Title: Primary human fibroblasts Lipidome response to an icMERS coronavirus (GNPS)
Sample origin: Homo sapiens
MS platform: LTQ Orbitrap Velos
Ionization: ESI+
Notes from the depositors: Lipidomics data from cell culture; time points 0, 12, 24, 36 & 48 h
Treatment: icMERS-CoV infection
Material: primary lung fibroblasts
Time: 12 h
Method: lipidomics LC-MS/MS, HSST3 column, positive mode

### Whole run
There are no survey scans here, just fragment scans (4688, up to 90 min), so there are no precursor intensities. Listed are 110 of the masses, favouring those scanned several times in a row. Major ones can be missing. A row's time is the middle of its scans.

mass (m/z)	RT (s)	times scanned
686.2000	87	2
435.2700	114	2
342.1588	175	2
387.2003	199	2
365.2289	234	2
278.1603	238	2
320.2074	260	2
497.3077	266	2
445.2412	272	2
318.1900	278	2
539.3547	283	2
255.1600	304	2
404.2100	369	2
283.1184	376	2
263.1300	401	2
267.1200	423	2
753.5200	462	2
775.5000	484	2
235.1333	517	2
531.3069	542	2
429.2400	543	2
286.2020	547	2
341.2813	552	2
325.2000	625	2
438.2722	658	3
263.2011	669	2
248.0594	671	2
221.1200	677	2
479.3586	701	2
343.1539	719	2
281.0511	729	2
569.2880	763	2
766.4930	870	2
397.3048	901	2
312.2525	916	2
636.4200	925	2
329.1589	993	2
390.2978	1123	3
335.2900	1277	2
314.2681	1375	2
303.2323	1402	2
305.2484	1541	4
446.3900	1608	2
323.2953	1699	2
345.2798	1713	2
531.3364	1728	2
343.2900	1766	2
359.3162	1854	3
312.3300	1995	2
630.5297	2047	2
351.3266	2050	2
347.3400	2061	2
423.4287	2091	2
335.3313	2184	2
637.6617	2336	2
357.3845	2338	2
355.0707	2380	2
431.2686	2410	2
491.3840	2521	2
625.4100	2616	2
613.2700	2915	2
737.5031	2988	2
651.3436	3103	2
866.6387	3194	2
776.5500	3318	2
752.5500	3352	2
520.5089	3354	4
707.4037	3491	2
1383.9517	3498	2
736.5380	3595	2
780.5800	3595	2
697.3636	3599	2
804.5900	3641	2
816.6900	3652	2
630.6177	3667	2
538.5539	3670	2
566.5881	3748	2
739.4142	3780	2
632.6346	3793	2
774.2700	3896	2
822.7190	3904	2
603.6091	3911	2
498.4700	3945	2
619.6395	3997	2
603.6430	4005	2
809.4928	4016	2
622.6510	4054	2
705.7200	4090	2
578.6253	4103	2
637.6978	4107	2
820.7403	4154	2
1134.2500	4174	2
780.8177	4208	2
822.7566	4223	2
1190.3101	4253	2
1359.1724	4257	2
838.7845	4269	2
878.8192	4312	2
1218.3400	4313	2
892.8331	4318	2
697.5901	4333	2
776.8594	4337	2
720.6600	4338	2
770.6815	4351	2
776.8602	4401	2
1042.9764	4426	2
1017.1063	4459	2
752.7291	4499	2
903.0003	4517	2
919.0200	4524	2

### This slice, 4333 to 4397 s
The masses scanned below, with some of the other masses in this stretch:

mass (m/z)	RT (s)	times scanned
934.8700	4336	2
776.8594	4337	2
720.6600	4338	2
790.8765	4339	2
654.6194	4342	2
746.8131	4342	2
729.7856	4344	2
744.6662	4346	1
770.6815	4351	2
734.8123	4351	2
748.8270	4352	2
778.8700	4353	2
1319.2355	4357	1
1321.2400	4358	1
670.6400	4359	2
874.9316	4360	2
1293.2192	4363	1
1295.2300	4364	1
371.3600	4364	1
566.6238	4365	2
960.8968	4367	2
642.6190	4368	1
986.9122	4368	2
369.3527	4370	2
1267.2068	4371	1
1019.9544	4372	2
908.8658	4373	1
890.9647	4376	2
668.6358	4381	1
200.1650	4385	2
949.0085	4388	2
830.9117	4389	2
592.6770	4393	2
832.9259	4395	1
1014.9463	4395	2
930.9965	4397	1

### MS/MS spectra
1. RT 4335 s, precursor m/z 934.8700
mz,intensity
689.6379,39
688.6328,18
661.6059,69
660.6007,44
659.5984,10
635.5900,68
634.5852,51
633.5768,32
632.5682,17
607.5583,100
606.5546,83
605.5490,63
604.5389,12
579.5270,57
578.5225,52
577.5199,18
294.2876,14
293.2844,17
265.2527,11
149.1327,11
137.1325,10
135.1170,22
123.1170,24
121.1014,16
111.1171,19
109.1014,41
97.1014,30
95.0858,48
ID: Tentative composition C59H114NO6+. The selected precursor is its M+2 isotope peak. (p = 0.53)

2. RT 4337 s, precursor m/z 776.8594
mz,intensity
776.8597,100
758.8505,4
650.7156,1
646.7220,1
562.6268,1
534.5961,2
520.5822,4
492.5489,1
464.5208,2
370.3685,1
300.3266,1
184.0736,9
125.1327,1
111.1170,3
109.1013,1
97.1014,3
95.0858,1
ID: Precursor loses H2O to 758.8505. Small ions: 125.1327 C9H17+, 111.1170 C8H15+, 109.1013 C8H13+, 97.1014 C7H13+, 95.0858 C7H11+. Formula: undetermined. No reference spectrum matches.

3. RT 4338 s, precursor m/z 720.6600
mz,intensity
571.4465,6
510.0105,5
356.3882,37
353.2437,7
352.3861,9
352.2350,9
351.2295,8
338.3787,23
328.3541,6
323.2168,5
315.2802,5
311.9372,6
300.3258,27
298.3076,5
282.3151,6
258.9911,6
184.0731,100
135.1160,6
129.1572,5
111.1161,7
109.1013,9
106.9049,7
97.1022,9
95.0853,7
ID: Small ions: 111.1161 C8H15+, 97.1022 C7H13+. Formula: undetermined. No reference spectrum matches.

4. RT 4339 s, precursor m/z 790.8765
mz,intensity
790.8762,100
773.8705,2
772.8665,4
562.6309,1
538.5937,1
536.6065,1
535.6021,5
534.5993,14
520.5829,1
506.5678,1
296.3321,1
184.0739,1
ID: Tentatively N,N-dioctadecyloctadecan-1-amine oxide, CCCCCCCCCCCCCCCCCC[N+]([O-])(CCCCCCCCCCCCCCCCCC)CCCCCCCCCCCCCCCCCC or a related isomer (C54H111NO, [M+H]+). (p = 0.60).
Peaks: 296.3321 C20H42N+; 506.5678 C35H72N+; 520.5829 C36H74N+; 534.5993 C37H76N+; 538.5937 C36H76NO+; 562.6309 C39H80N+; 772.8665 C54H110N+ (H2O lost); 790.8762 C54H112NO+ precursor

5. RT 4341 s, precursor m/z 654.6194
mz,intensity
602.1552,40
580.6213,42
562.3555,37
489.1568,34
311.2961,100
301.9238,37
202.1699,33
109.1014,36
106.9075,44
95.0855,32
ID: Tentative composition C44H80NO2+. A better scan would help confirm this.

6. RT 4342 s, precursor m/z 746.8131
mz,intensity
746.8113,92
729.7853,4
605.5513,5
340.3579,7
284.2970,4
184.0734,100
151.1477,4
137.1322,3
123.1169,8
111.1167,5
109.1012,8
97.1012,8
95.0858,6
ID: Small ions: 111.1167 C8H15+, 97.1012 C7H13+, 95.0858 C7H11+. Formula: undetermined. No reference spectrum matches.

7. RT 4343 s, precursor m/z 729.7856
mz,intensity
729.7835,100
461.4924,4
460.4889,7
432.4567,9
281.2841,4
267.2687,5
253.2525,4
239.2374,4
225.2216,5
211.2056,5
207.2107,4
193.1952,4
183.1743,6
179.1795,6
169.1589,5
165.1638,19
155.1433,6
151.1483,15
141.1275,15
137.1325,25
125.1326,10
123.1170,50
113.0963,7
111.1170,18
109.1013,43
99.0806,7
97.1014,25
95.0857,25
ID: Candidate ion formulas, none certain: C51H101O+ 0.75. If right, neutral C51H100O, [M+H]+. If C51H101O+: fragment formulas: 281.2841 C19H37O+, 267.2687 C18H35O+, 253.2525 C17H33O+, 239.2374 C16H31O+, 225.2216 C15H29O+, 211.2056 C14H27O+, 207.2107 C15H27+, 193.1952 C14H25+, 183.1743 C12H23O+, 179.1795 C13H23+, 169.1589 C11H21O+, 165.1638 C12H21+, 155.1433 C10H19O+, 151.1483 C11H19+, 141.1275 C9H17O+, 137.1325 C10H17+, 125.1326 C9H17+, 123.1170 C9H15+, 113.0963 C7H13O+, 111.1170 C8H15+, 109.1013 C8H13+, 99.0806 C6H11O+, 97.1014 C7H13+, 95.0857 C7H11+. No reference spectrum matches.

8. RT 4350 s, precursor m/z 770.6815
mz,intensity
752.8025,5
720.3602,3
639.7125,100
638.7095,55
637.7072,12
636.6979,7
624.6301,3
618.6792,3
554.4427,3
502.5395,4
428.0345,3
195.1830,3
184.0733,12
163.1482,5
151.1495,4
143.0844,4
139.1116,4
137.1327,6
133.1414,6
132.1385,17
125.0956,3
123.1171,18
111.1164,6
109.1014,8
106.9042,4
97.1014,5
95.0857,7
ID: Small ions: 137.1327 C10H17+, 132.1385 C7H18NO+, 123.1171 C9H15+, 111.1164 C8H15+, 109.1014 C8H13+, 95.0857 C7H11+. Formula: undetermined. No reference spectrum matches.

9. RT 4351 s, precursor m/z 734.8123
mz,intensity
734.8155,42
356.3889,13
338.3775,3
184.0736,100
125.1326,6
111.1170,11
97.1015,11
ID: Small ions: 125.1326 C9H17+, 111.1170 C8H15+, 97.1015 C7H13+. Formula: undetermined. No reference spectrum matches.

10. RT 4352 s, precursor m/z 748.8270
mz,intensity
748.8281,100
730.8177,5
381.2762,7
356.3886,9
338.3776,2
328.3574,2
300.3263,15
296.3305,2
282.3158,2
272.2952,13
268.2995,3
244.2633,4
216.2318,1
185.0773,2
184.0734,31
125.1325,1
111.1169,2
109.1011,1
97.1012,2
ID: Precursor loses H2O to 730.8177. Small ions: 111.1169 C8H15+, 97.1012 C7H13+. Formula: undetermined. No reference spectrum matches.

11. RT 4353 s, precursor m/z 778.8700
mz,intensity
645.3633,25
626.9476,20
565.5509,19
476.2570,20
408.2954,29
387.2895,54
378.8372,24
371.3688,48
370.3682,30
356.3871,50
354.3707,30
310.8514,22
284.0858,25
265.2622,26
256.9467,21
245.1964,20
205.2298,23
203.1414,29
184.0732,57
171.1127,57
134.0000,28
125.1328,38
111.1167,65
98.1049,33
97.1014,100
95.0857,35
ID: Small ions: 125.1328 C9H17+, 111.1167 C8H15+, 97.1014 C7H13+, 95.0857 C7H11+. Formula: undetermined. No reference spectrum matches.

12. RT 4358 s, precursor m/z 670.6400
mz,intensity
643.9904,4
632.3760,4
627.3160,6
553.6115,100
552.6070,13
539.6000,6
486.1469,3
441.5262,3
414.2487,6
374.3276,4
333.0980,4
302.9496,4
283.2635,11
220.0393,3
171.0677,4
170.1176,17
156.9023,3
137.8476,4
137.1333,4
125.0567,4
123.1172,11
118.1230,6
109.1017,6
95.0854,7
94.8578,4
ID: Likely inorganic or metal-containing ion. A better scan would help confirm this. (p = 0.76)

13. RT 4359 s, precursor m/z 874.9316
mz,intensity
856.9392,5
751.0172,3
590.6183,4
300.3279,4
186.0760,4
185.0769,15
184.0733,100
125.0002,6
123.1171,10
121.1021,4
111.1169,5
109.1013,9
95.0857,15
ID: Small ions: 123.1171 C9H15+, 95.0857 C7H11+. Formula: undetermined. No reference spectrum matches.

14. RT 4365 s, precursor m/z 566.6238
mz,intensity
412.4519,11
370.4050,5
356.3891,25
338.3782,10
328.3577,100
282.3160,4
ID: Ion formula C38H80NO+; adduct and structure open. (p = 0.98). Likely class: Organonitrogen compounds.
Chance of each structure for C38H79NO [M+H]+: N-ethyl-N-octadecyloctadecan-1-amine oxide, CCCCCCCCCCCCCCCCCC[N+]([O-])(CC)CCCCCCCCCCCCCCCCCC: 7%; N-ethoxy-N-octadecyloctadecan-1-amine, CCCCCCCCCCCCCCCCCCN(CCCCCCCCCCCCCCCCCC)OCC: 5%; something else: 88%
Peaks: 282.3160 C19H40N+; 328.3577 C21H46NO+; 338.3782 C23H48N+; 356.3891 C23H50NO+; 370.4050 C24H52NO+; 412.4519 C27H58NO+

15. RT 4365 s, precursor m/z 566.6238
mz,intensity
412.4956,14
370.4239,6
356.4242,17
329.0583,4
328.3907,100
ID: Ion formula C38H80NO+; adduct and structure open. A better scan would help confirm this.

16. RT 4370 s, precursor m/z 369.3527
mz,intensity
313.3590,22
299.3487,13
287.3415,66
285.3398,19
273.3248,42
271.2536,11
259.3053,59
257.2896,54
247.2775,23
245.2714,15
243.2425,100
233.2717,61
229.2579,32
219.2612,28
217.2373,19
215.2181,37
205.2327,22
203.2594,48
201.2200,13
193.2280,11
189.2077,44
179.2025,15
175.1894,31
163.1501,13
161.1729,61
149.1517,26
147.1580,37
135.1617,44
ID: Ion formula C27H45+; adduct and structure open. A better scan would help confirm this. Some main peaks are unassigned, so the spectrum may be mixed.

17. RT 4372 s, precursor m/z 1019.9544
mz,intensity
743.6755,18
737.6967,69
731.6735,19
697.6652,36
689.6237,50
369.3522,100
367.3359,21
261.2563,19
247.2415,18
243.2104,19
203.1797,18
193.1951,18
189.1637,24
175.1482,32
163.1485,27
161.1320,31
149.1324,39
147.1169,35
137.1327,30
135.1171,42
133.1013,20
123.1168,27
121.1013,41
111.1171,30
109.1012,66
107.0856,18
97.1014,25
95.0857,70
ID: Small ions: 163.1485 C12H19+, 137.1327 C10H17+, 135.1171 C10H15+, 133.1013 C10H13+, 121.1013 C9H13+, 111.1171 C8H15+, 97.1014 C7H13+, 95.0857 C7H11+. Formula: undetermined. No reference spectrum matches.

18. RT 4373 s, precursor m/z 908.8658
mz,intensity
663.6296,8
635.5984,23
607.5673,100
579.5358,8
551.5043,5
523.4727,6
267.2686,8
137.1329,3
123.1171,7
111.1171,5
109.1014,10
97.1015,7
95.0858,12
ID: Lipid: TG 54:0 (C57H110O6, [M+NH4]+).
Peaks: 95.0858 C7H11+; 97.1015 C7H13+; 109.1014 C8H13+; 111.1171 C8H15+; 123.1171 C9H15+; 267.2686 C18H35O+; 523.4727 C33H63O4+; 551.5043 C35H67O4+; 579.5358 C37H71O4+; 607.5673 C39H75O4+; 635.5984 C41H79O4+; 663.6296 C43H83O4+

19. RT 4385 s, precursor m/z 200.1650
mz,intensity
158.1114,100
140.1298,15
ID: Tentative composition C11H22NO2+. Some main peaks are unassigned, so the spectrum may be mixed.

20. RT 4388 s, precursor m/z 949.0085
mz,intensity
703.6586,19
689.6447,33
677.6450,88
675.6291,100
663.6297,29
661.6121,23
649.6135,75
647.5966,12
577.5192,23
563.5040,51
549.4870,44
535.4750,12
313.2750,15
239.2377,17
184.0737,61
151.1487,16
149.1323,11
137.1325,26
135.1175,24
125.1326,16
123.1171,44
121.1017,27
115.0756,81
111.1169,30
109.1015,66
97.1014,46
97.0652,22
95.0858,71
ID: Small ions: 151.1487 C11H19+, 135.1175 C10H15+, 125.1326 C9H17+, 123.1171 C9H15+, 121.1017 C9H13+, 111.1169 C8H15+, 109.1015 C8H13+, 97.1014 C7H13+, 95.0858 C7H11+. Formula: undetermined. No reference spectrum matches.

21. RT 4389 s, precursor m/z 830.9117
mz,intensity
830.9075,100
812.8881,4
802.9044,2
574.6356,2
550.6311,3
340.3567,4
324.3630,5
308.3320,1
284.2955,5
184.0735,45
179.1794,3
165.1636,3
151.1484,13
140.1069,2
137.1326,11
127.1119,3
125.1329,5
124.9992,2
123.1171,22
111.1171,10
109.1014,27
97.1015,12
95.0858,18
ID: Small ions: 151.1484 C11H19+, 125.1329 C9H17+, 123.1171 C9H15+, 111.1171 C8H15+, 109.1014 C8H13+, 97.1015 C7H13+, 95.0858 C7H11+. Formula: undetermined. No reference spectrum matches.

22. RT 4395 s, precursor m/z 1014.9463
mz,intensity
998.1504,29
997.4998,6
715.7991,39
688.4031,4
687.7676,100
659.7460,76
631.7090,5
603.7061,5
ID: Ion formula C65H124NO6+; adduct and structure open. (p = 0.96). Likely class: Glycerolipids.
Peaks: 631.7090 C45H91+; 659.7460 C47H95+

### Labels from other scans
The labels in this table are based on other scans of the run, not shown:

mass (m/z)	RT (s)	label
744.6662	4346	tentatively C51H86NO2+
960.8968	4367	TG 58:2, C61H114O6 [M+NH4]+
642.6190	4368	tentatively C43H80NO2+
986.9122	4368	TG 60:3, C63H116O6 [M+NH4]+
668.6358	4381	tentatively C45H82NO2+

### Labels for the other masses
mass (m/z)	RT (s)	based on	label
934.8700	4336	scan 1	perhaps an isotope peak of C59H114NO6+
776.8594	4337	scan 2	unknown
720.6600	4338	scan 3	unknown
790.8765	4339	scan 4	tentatively N,N-dioctadecyloctadecan-1-amine oxide or an isomer, C54H111NO [M+H]+, usually a lab contaminant
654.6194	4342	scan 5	tentatively C44H80NO2+
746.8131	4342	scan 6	unknown
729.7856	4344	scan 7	unknown
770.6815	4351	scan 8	unknown
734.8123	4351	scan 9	unknown
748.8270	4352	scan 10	unknown
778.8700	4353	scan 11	unknown
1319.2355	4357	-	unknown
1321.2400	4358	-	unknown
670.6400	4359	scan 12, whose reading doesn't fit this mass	unknown
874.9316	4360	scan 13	unknown
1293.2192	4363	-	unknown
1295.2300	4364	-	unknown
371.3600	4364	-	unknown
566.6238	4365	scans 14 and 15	C38H80NO+
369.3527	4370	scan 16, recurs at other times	probably C27H45+ (the spectrum may be mixed) (perhaps background, or a peak's tail)
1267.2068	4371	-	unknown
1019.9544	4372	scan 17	unknown
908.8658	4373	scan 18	TG 54:0, C57H110O6 [M+NH4]+
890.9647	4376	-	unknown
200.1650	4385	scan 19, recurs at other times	tentatively C11H22NO2+ (the spectrum may be mixed) (perhaps background, or a peak's tail)
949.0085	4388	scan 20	unknown
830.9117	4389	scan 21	unknown
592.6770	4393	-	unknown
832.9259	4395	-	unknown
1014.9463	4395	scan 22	C65H124NO6+
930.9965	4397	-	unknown